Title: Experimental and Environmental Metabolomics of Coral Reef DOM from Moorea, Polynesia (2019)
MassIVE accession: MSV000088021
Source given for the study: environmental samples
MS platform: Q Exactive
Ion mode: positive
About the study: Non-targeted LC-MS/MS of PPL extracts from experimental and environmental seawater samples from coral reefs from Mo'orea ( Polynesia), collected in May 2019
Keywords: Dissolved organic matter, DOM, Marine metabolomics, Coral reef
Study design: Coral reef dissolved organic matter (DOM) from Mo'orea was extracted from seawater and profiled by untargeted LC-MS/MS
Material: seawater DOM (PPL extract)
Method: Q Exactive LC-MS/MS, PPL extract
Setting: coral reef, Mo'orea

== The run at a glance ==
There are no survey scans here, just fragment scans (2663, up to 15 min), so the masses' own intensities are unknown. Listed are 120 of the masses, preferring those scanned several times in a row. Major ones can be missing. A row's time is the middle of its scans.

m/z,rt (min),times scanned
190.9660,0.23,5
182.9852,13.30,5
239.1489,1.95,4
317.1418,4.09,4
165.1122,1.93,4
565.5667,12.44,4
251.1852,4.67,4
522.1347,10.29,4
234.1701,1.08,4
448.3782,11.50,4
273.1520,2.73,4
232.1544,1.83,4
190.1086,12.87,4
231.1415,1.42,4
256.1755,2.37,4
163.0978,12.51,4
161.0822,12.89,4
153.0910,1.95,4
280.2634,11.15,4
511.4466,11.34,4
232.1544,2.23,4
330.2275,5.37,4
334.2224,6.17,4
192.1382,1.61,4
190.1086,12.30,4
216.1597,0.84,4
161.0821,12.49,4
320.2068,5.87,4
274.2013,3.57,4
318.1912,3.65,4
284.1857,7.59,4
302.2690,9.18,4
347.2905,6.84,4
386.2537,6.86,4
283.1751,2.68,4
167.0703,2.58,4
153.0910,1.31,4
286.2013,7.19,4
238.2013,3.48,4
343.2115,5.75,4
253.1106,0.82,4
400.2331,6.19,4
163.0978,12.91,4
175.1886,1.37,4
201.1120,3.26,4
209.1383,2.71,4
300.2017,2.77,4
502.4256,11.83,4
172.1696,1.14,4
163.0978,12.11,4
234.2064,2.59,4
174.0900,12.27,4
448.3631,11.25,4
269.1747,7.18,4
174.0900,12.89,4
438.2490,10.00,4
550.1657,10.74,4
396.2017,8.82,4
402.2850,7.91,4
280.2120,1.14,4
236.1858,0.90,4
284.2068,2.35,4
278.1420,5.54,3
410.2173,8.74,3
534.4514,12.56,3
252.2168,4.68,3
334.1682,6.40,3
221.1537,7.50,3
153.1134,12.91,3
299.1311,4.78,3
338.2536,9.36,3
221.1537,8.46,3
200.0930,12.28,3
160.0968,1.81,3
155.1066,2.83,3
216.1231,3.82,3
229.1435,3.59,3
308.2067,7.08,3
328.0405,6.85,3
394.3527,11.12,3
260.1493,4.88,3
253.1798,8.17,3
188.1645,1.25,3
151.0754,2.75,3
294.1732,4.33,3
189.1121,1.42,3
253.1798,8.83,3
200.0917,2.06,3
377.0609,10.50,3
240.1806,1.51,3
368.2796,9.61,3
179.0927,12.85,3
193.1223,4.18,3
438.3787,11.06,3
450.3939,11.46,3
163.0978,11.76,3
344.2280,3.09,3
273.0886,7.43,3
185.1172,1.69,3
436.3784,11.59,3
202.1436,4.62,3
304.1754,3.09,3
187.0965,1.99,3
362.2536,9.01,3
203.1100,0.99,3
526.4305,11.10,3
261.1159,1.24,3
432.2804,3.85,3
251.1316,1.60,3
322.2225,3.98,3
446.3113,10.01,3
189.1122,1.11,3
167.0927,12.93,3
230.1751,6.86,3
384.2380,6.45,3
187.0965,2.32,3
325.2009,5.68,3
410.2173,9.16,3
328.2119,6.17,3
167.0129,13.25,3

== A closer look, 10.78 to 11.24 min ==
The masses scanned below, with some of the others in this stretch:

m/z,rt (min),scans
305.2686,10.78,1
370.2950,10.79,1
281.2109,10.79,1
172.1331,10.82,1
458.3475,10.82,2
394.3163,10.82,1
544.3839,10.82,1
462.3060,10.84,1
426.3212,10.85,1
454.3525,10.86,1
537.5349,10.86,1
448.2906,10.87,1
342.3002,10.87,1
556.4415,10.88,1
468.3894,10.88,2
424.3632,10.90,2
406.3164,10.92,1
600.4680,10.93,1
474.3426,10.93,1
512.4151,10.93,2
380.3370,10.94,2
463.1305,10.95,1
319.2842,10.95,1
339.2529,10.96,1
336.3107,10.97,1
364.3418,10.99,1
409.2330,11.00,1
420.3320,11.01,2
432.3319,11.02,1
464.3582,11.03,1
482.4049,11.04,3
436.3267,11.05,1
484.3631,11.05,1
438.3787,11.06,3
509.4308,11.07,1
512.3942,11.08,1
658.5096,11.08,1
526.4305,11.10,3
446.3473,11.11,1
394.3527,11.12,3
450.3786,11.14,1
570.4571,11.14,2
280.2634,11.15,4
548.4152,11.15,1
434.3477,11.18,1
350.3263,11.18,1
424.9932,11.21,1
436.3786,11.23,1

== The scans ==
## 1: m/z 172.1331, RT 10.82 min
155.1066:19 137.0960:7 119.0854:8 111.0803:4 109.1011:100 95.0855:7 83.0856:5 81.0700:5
Composition C9H18NO2+; not identified further.
Peak assignments:
81.0700: C6H9+
83.0856: C6H11+
95.0855: C7H11+
109.1011: C8H13+
111.0803: C7H11O+
119.0854: C9H11+
137.0960: C9H13O+
155.1066: C9H15O2+

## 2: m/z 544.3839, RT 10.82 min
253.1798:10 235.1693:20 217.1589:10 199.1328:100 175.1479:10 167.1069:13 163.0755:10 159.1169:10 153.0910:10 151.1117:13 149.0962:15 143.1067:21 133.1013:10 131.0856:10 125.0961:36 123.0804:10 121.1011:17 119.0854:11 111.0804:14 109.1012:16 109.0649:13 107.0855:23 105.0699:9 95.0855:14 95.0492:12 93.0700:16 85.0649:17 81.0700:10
Ion C29H54NO8+, likely [M+NH4]+ of C29H50O8; structure open.
Peak assignments:
81.0700: C6H9+
85.0649: C5H9O+
93.0700: C7H9+
95.0492: C6H7O+
95.0855: C7H11+
105.0699: C8H9+
107.0855: C8H11+
109.0649: C7H9O+
109.1012: C8H13+
111.0804: C7H11O+
119.0854: C9H11+
125.0961: C8H13O+
131.0856: C10H11+
143.1067: C8H15O2+
149.0962: C10H13O+
151.1117: C10H15O+
153.0910: C9H13O2+
159.1169: C12H15+
163.0755: C10H11O2+
167.1069: C10H15O2+
175.1479: C13H19+
199.1328: C11H19O3+
217.1589: C15H21O+
235.1693: C15H23O2+
253.1798: C15H25O3+

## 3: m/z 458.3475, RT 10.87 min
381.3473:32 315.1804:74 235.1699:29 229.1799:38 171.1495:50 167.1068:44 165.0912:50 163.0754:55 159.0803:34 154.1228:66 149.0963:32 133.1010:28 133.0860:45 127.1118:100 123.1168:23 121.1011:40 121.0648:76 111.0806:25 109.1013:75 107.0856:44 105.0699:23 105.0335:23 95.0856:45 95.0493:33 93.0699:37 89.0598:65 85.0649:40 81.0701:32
Composition C25H48NO6+; not identified further.
Peak assignments:
81.0701: C6H9+
85.0649: C5H9O+
93.0699: C7H9+
95.0493: C6H7O+
95.0856: C7H11+
105.0335: C7H5O+
105.0699: C8H9+
107.0856: C8H11+
109.1013: C8H13+
111.0806: C7H11O+
121.0648: C8H9O+
123.1168: C9H15+
127.1118: C8H15O+
149.0963: C10H13O+
154.1228: C9H16NO+
159.0803: C11H11O+
163.0754: C10H11O2+
165.0912: C10H13O2+
167.1068: C10H15O2+
229.1799: C13H25O3+
235.1699: C15H23O2+
315.1804: C16H27O6+

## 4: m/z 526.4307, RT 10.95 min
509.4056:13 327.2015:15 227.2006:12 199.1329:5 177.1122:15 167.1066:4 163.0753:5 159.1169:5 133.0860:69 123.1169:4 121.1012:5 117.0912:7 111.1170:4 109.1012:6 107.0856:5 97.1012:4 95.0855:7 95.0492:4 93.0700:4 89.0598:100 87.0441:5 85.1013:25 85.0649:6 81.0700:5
Ion C27H60NO8+, likely [M+NH4]+ of C27H56O8; structure open. Likely class: Organooxygen compounds.
Structure candidates for C27H56O8 [M+NH4]+, most likely first:
CCCCCCCCCCCCCOCCOCCOCCOCCOCCOCCOCCO (19%)
CCCCCCCCCCCC(C)OCCOCCOCCOCCOCCOCCOCCO (in silico) (10%)
something else (71%)
Peak assignments:
81.0700: C6H9+
85.0649: C5H9O+
85.1013: C6H13+
87.0441: C4H7O2+
93.0700: C7H9+
95.0492: C6H7O+
95.0855: C7H11+
97.1012: C7H13+
107.0856: C8H11+
109.1012: C8H13+
111.1170: C8H15+
117.0912: C6H13O2+
123.1169: C9H15+
159.1169: C12H15+
163.0753: C10H11O2+
167.1066: C10H15O2+
199.1329: C11H19O3+
227.2006: C14H27O2+
327.2015: C14H31O8+
509.4056: C27H57O8+

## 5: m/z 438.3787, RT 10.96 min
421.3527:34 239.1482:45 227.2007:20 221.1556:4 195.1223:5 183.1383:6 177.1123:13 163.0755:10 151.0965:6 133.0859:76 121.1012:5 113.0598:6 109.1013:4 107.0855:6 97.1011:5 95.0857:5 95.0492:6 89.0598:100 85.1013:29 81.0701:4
Ion C23H52NO6+, likely [M+NH4]+ of C23H48O6; structure open. Likely class: Organooxygen compounds.
Peak assignments:
81.0701: C6H9+
85.1013: C6H13+
95.0492: C6H7O+
95.0857: C7H11+
97.1011: C7H13+
107.0855: C8H11+
109.1013: C8H13+
113.0598: C6H9O2+
151.0965: C6H15O4+
183.1383: C11H19O2+
195.1223: C8H19O5+
227.2007: C14H27O2+
239.1482: C10H23O6+
421.3527: C23H49O6+

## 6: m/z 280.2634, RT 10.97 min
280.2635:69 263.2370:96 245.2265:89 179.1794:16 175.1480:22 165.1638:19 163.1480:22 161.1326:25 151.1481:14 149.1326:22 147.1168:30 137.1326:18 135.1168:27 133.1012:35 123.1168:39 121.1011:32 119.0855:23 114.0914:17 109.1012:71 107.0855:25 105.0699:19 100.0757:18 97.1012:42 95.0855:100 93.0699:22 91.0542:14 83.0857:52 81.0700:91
Composition C18H34NO+; not identified further. Likely class: Fatty Acyls.
Peak assignments:
81.0700: C6H9+
83.0857: C6H11+
91.0542: C7H7+
93.0699: C7H9+
95.0855: C7H11+
97.1012: C7H13+
100.0757: C5H10NO+
105.0699: C8H9+
107.0855: C8H11+
109.1012: C8H13+
114.0914: C6H12NO+
119.0855: C9H11+
123.1168: C9H15+
135.1168: C10H15+
137.1326: C10H17+
147.1168: C11H15+
149.1326: C11H17+
151.1481: C11H19+
163.1480: C12H19+
165.1638: C12H21+
179.1794: C13H23+
245.2265: C18H29+
263.2370: C18H31O+
280.2635: C18H34NO+ (precursor)

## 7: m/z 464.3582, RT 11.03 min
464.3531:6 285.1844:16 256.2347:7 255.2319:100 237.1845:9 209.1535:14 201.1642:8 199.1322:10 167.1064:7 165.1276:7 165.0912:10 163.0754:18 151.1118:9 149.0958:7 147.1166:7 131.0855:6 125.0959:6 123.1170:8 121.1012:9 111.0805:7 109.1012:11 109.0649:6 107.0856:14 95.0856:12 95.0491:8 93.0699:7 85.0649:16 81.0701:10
Composition C24H50NO7+; not identified further. This ion alone may not settle the call.
Peak assignments:
81.0701: C6H9+
85.0649: C5H9O+
93.0699: C7H9+
95.0491: C6H7O+
95.0856: C7H11+
107.0856: C8H11+
109.0649: C7H9O+
109.1012: C8H13+
111.0805: C7H11O+
123.1170: C9H15+
125.0959: C8H13O+
131.0855: C10H11+
147.1166: C11H15+
149.0958: C10H13O+
151.1118: C10H15O+
163.0754: C10H11O2+
165.0912: C10H13O2+
165.1276: C11H17O+
167.1064: C10H15O2+
199.1322: C11H19O3+
201.1642: C15H21+
209.1535: C13H21O2+
237.1845: C15H25O2+
255.2319: C16H31O2+
464.3531: C24H50NO7+ (precursor)

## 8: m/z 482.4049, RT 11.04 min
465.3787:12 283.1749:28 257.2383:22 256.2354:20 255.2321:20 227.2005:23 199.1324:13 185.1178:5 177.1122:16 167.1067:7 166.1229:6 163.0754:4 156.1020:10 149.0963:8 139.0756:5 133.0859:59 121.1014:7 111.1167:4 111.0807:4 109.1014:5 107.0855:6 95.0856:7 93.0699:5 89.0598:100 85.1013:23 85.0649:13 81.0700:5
Ion C25H56NO7+, likely [M+NH4]+ of C25H52O7; structure open. Likely class: Organooxygen compounds. A better scan would help confirm this.
Structure candidates for C25H52O7 [M+NH4]+, most likely first:
CCCCCCCCCCCCCOCCOCCOCCOCCOCCOCCO (22%)
CCCCCCCCCCCC(C)OCCOCCOCCOCCOCCOCCO (in silico) (6%)
something else (72%)
Peak assignments:
81.0700: C6H9+
85.0649: C5H9O+
85.1013: C6H13+
93.0699: C7H9+
95.0856: C7H11+
107.0855: C8H11+
109.1014: C8H13+
111.0807: C7H11O+
111.1167: C8H15+
139.0756: C8H11O2+
149.0963: C10H13O+
156.1020: C8H14NO2+
163.0754: C10H11O2+
166.1229: C10H16NO+
167.1067: C10H15O2+
185.1178: C10H17O3+
199.1324: C11H19O3+
227.2005: C14H27O2+
255.2321: C16H31O2+
283.1749: C12H27O7+
465.3787: C25H53O7+

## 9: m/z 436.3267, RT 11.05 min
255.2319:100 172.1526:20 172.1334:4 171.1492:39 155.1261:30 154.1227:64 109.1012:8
Best ion formula, uncertain: C22H46NO7+. This ion alone may not settle the call.
Peak assignments:
109.1012: C8H13+
154.1227: C9H16NO+
172.1334: C9H18NO2+
255.2319: C16H31O2+

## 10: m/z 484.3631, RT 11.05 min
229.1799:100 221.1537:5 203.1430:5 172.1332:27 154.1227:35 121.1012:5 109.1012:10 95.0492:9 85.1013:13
Composition C27H50NO6+; not identified further. A better scan would help confirm this.
Peak assignments:
85.1013: C6H13+
95.0492: C6H7O+
109.1012: C8H13+
154.1227: C9H16NO+
172.1332: C9H18NO2+
203.1430: C14H19O+
221.1537: C14H21O2+
229.1799: C13H25O3+

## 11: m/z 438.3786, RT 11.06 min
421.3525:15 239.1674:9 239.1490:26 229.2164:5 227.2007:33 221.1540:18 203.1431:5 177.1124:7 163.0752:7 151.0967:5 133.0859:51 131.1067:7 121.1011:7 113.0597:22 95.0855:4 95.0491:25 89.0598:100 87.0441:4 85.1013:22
Ion C23H52NO6+, likely [M+NH4]+ of C23H48O6; structure open. Likely class: Organooxygen compounds.
Structure candidates for C23H48O6 [M+NH4]+, most likely first:
2-[2-[2-[2-(2-tridecoxyethoxy)ethoxy]ethoxy]ethoxy]ethanol, CCCCCCCCCCCCCOCCOCCOCCOCCOCCO (45%)
something else (55%)
Peak assignments:
85.1013: C6H13+
87.0441: C4H7O2+
95.0491: C6H7O+
95.0855: C7H11+
113.0597: C6H9O2+
131.1067: C7H15O2+
151.0967: C6H15O4+
203.1431: C14H19O+
221.1540: C14H21O2+
227.2007: C14H27O2+
229.2164: C14H29O2+
239.1490: C10H23O6+
421.3525: C23H49O6+

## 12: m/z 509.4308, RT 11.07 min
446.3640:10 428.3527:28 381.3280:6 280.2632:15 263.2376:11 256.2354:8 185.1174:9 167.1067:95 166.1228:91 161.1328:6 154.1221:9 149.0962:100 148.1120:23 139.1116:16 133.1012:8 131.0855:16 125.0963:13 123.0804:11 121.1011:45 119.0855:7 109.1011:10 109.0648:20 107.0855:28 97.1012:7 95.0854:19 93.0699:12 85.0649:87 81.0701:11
Best ion formula, uncertain: C30H57N2O4+.
Peak assignments:
81.0701: C6H9+
85.0649: C5H9O+
93.0699: C7H9+
95.0854: C7H11+
97.1012: C7H13+
107.0855: C8H11+
109.0648: C7H9O+
109.1011: C8H13+
119.0855: C9H11+
125.0963: C8H13O+
131.0855: C10H11+
139.1116: C9H15O+
148.1120: C10H14N+
149.0962: C10H13O+
154.1221: C9H16NO+
161.1328: C12H17+
166.1228: C10H16NO+
167.1067: C10H15O2+
185.1174: C10H17O3+
263.2376: C18H31O+
280.2632: C18H34NO+
428.3527: C28H46NO2+
446.3640: C28H48NO3+

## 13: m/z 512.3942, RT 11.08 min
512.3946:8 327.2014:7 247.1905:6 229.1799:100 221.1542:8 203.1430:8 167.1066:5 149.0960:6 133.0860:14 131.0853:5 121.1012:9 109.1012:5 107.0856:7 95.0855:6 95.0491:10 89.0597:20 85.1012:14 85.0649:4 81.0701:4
Ion C29H54NO6+, likely [M+NH4]+ of C29H50O6; structure open.
Peak assignments:
81.0701: C6H9+
85.0649: C5H9O+
85.1012: C6H13+
95.0491: C6H7O+
95.0855: C7H11+
107.0856: C8H11+
109.1012: C8H13+
131.0853: C10H11+
149.0960: C10H13O+
167.1066: C10H15O2+
203.1430: C14H19O+
221.1542: C14H21O2+
229.1799: C13H25O3+
247.1905: C13H27O4+
512.3946: C29H54NO6+ (precursor)

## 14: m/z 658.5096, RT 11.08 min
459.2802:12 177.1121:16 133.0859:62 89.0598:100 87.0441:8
Ion C33H72NO11+, likely [M+NH4]+ of C33H68O11; structure open. Likely class: Organooxygen compounds.
Structure candidates for C33H68O11 [M+NH4]+, most likely first:
C13-Alcohol-10-ethoxylate, CCCCCCCCCCCCCOCCOCCOCCOCCOCCOCCOCCOCCOCCOCCO (23%)
CCCCCCCCCCCC(C)OCCOCCOCCOCCOCCOCCOCCOCCOCCOCCO (20%)
CC(C)CCCCCCCCCCOCCOCCOCCOCCOCCOCCOCCOCCOCCOCCO (5%)
something else (52%)
Peak assignments:
87.0441: C4H7O2+
89.0598: C4H9O2+
177.1121: C8H17O4+
459.2802: C20H43O11+

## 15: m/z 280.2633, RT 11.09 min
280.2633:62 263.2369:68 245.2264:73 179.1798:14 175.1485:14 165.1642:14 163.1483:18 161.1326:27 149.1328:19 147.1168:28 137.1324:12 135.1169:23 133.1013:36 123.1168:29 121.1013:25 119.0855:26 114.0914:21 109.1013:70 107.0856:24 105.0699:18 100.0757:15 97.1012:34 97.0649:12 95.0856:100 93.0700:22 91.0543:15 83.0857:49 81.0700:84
Composition C18H34NO+; not identified further. Likely class: Fatty Acyls.
Peak assignments:
81.0700: C6H9+
83.0857: C6H11+
91.0543: C7H7+
93.0700: C7H9+
95.0856: C7H11+
97.0649: C6H9O+
97.1012: C7H13+
100.0757: C5H10NO+
105.0699: C8H9+
107.0856: C8H11+
109.1013: C8H13+
114.0914: C6H12NO+
119.0855: C9H11+
123.1168: C9H15+
135.1169: C10H15+
137.1324: C10H17+
147.1168: C11H15+
149.1328: C11H17+
163.1483: C12H19+
165.1642: C12H21+
179.1798: C13H23+
245.2264: C18H29+
263.2369: C18H31O+
280.2633: C18H34NO+ (precursor)

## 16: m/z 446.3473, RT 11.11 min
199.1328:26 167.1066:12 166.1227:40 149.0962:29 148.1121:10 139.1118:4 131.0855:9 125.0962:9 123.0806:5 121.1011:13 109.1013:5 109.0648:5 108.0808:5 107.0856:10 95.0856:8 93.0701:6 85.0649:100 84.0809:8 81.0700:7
Best ion formula, uncertain: C24H48NO6+.
Peak assignments:
81.0700: C6H9+
85.0649: C5H9O+
93.0701: C7H9+
95.0856: C7H11+
107.0856: C8H11+
109.0648: C7H9O+
109.1013: C8H13+
125.0962: C8H13O+
131.0855: C10H11+
139.1118: C9H15O+
149.0962: C10H13O+
166.1227: C10H16NO+
167.1066: C10H15O2+
199.1328: C11H19O3+

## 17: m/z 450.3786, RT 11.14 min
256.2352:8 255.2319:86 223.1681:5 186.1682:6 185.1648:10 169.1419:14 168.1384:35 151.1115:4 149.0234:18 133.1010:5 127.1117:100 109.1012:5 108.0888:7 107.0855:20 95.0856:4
Best ion formula, uncertain: C24H52NO6+. A better scan would help confirm this.
Structure candidates for C24H48O6 [M+NH4]+, most likely first:
2-[2-[2-(2-hydroxyethoxy)ethoxy]ethoxy]ethyl hexadecanoate, CCCCCCCCCCCCCCCC(=O)OCCOCCOCCOCCO (8%)
3-(2,3-Dihydroxypropoxy)-2-hydroxypropyl stearate, CCCCCCCCCCCCCCCCCC(=O)OCC(O)COCC(O)CO (5%)
something else (87%)
Peak assignments:
95.0856: C7H11+
107.0855: C8H11+
109.1012: C8H13+
127.1117: C8H15O+
151.1115: C10H15O+
168.1384: C10H18NO+

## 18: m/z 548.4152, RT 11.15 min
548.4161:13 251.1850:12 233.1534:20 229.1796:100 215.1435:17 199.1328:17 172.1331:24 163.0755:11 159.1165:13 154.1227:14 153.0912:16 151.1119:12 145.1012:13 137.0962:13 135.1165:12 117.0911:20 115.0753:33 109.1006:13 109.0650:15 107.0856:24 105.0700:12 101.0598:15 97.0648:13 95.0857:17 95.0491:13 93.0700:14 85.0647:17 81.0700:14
Best ion formula, uncertain: C27H59NNaO8+. This ion alone may not settle the call.
Peak assignments:
81.0700: C6H9+
85.0647: C5H9O+
93.0700: C7H9+
95.0491: C6H7O+
95.0857: C7H11+
97.0648: C6H9O+
101.0598: C5H9O2+
105.0700: C8H9+
107.0856: C8H11+
109.0650: C7H9O+
109.1006: C8H13+
115.0753: C6H11O2+
117.0911: C6H13O2+
135.1165: C10H15+
137.0962: C9H13O+
145.1012: C11H13+
151.1119: C10H15O+
153.0912: C9H13O2+
154.1227: C9H16NO+
159.1165: C12H15+
163.0755: C10H11O2+
172.1331: C9H18NO2+
199.1328: C11H19O3+
215.1435: C15H19O+
229.1796: C13H25O3+
233.1534: C15H21O2+
251.1850: C12H27O5+
548.4161: C27H59NNaO8+ (precursor)

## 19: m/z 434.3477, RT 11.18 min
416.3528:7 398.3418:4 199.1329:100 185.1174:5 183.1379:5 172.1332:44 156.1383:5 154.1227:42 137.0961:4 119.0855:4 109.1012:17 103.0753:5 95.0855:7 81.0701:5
Best ion formula, uncertain: C23H48NO6+. A better scan would help confirm this.
Peak assignments:
81.0701: C6H9+
95.0855: C7H11+
103.0753: C5H11O2+
109.1012: C8H13+
119.0855: C9H11+
137.0961: C9H13O+
154.1227: C9H16NO+
156.1383: C9H18NO+
172.1332: C9H18NO2+
183.1379: C11H19O2+
185.1174: C10H17O3+
199.1329: C11H19O3+

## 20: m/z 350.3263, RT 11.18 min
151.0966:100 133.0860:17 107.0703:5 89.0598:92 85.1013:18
Tentatively 2-[2-(2-tridecoxyethoxy)ethoxy]ethanol, CCCCCCCCCCCCCOCCOCCOCCO or a related isomer (C19H40O4, [M+NH4]+). Likely class: Organooxygen compounds.
Peak assignments:
85.1013: C6H13+
107.0703: C4H11O3+
151.0966: C6H15O4+

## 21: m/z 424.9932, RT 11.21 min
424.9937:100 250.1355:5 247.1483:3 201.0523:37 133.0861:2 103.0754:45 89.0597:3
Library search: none. Tentative formulas, best first: C15H14KO10S+ 0.10. Low-mass fragments fit 103.0754 C5H11O2+, 89.0597 C4H9O2+.

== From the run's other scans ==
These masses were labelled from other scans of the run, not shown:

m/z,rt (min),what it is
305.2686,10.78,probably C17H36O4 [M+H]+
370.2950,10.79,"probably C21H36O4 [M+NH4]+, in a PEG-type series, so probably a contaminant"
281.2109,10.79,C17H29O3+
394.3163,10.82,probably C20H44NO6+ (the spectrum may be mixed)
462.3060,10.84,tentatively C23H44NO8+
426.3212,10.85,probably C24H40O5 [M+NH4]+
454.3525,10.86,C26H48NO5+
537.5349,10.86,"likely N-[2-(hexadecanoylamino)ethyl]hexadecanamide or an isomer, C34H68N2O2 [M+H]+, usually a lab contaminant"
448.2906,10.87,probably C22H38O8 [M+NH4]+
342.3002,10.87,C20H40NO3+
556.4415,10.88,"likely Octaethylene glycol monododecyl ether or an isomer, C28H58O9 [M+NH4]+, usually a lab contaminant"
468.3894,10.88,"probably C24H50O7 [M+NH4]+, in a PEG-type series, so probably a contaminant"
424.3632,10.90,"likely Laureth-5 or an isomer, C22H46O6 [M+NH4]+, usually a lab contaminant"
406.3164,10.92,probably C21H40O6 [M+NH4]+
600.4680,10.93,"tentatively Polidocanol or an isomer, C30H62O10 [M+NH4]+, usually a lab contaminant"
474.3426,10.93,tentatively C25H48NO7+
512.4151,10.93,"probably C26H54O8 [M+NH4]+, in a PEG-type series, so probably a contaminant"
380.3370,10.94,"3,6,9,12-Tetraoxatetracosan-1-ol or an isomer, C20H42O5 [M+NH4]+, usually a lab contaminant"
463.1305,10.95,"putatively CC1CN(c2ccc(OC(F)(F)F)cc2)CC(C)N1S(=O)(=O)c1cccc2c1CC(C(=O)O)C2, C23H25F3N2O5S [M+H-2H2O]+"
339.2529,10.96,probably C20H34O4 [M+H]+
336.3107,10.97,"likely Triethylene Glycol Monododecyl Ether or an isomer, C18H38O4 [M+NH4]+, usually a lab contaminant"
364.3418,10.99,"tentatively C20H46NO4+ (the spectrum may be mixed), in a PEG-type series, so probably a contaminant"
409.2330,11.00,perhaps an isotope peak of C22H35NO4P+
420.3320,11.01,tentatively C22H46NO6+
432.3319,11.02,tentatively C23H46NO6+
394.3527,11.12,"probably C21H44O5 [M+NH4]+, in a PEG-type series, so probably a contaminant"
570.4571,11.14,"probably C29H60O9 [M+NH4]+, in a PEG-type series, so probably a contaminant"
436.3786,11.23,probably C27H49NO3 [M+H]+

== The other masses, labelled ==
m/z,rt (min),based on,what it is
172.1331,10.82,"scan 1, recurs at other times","C9H18NO2+ (perhaps background, or a peak's tail)"
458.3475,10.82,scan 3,"C25H48NO6+, in a PEG-type series, so probably a contaminant"
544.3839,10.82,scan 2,probably C29H50O8 [M+NH4]+
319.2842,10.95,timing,"probably [M+H]+ of the molecule that gives 336.3107 (likely Triethylene Glycol Monododecyl Ether or an isomer), usually a lab contaminant"
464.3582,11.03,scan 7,probably C24H50NO7+
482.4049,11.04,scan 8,"probably C25H52O7 [M+NH4]+, in a PEG-type series, so probably a contaminant"
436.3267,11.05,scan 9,tentatively C22H46NO7+
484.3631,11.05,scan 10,probably C27H50NO6+
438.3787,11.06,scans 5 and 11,"probably C23H48O6 [M+NH4]+, in a PEG-type series, so probably a contaminant"
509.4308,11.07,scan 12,tentatively C30H57N2O4+
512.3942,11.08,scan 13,probably C29H50O6 [M+NH4]+
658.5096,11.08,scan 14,probably C33H68O11 [M+NH4]+
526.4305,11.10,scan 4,"probably C27H56O8 [M+NH4]+, in a PEG-type series, so probably a contaminant"
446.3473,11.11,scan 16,tentatively C24H48NO6+
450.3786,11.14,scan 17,tentatively C24H52NO6+
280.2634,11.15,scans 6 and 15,C18H34NO+
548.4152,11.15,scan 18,tentatively C27H59NNaO8+
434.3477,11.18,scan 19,tentatively C23H48NO6+
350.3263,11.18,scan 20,"tentatively 2-[2-(2-tridecoxyethoxy)ethoxy]ethanol or an isomer, C19H40O4 [M+NH4]+, usually a lab contaminant"
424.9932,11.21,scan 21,no label

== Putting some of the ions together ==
- At 10.97 min, 2 masses probably come from one molecule, likely Triethylene Glycol Monododecyl Ether or an isomer (C18H38O4), usually a lab contaminant: 336.3107 [M+NH4]+ and 319.2842 [M+H]+.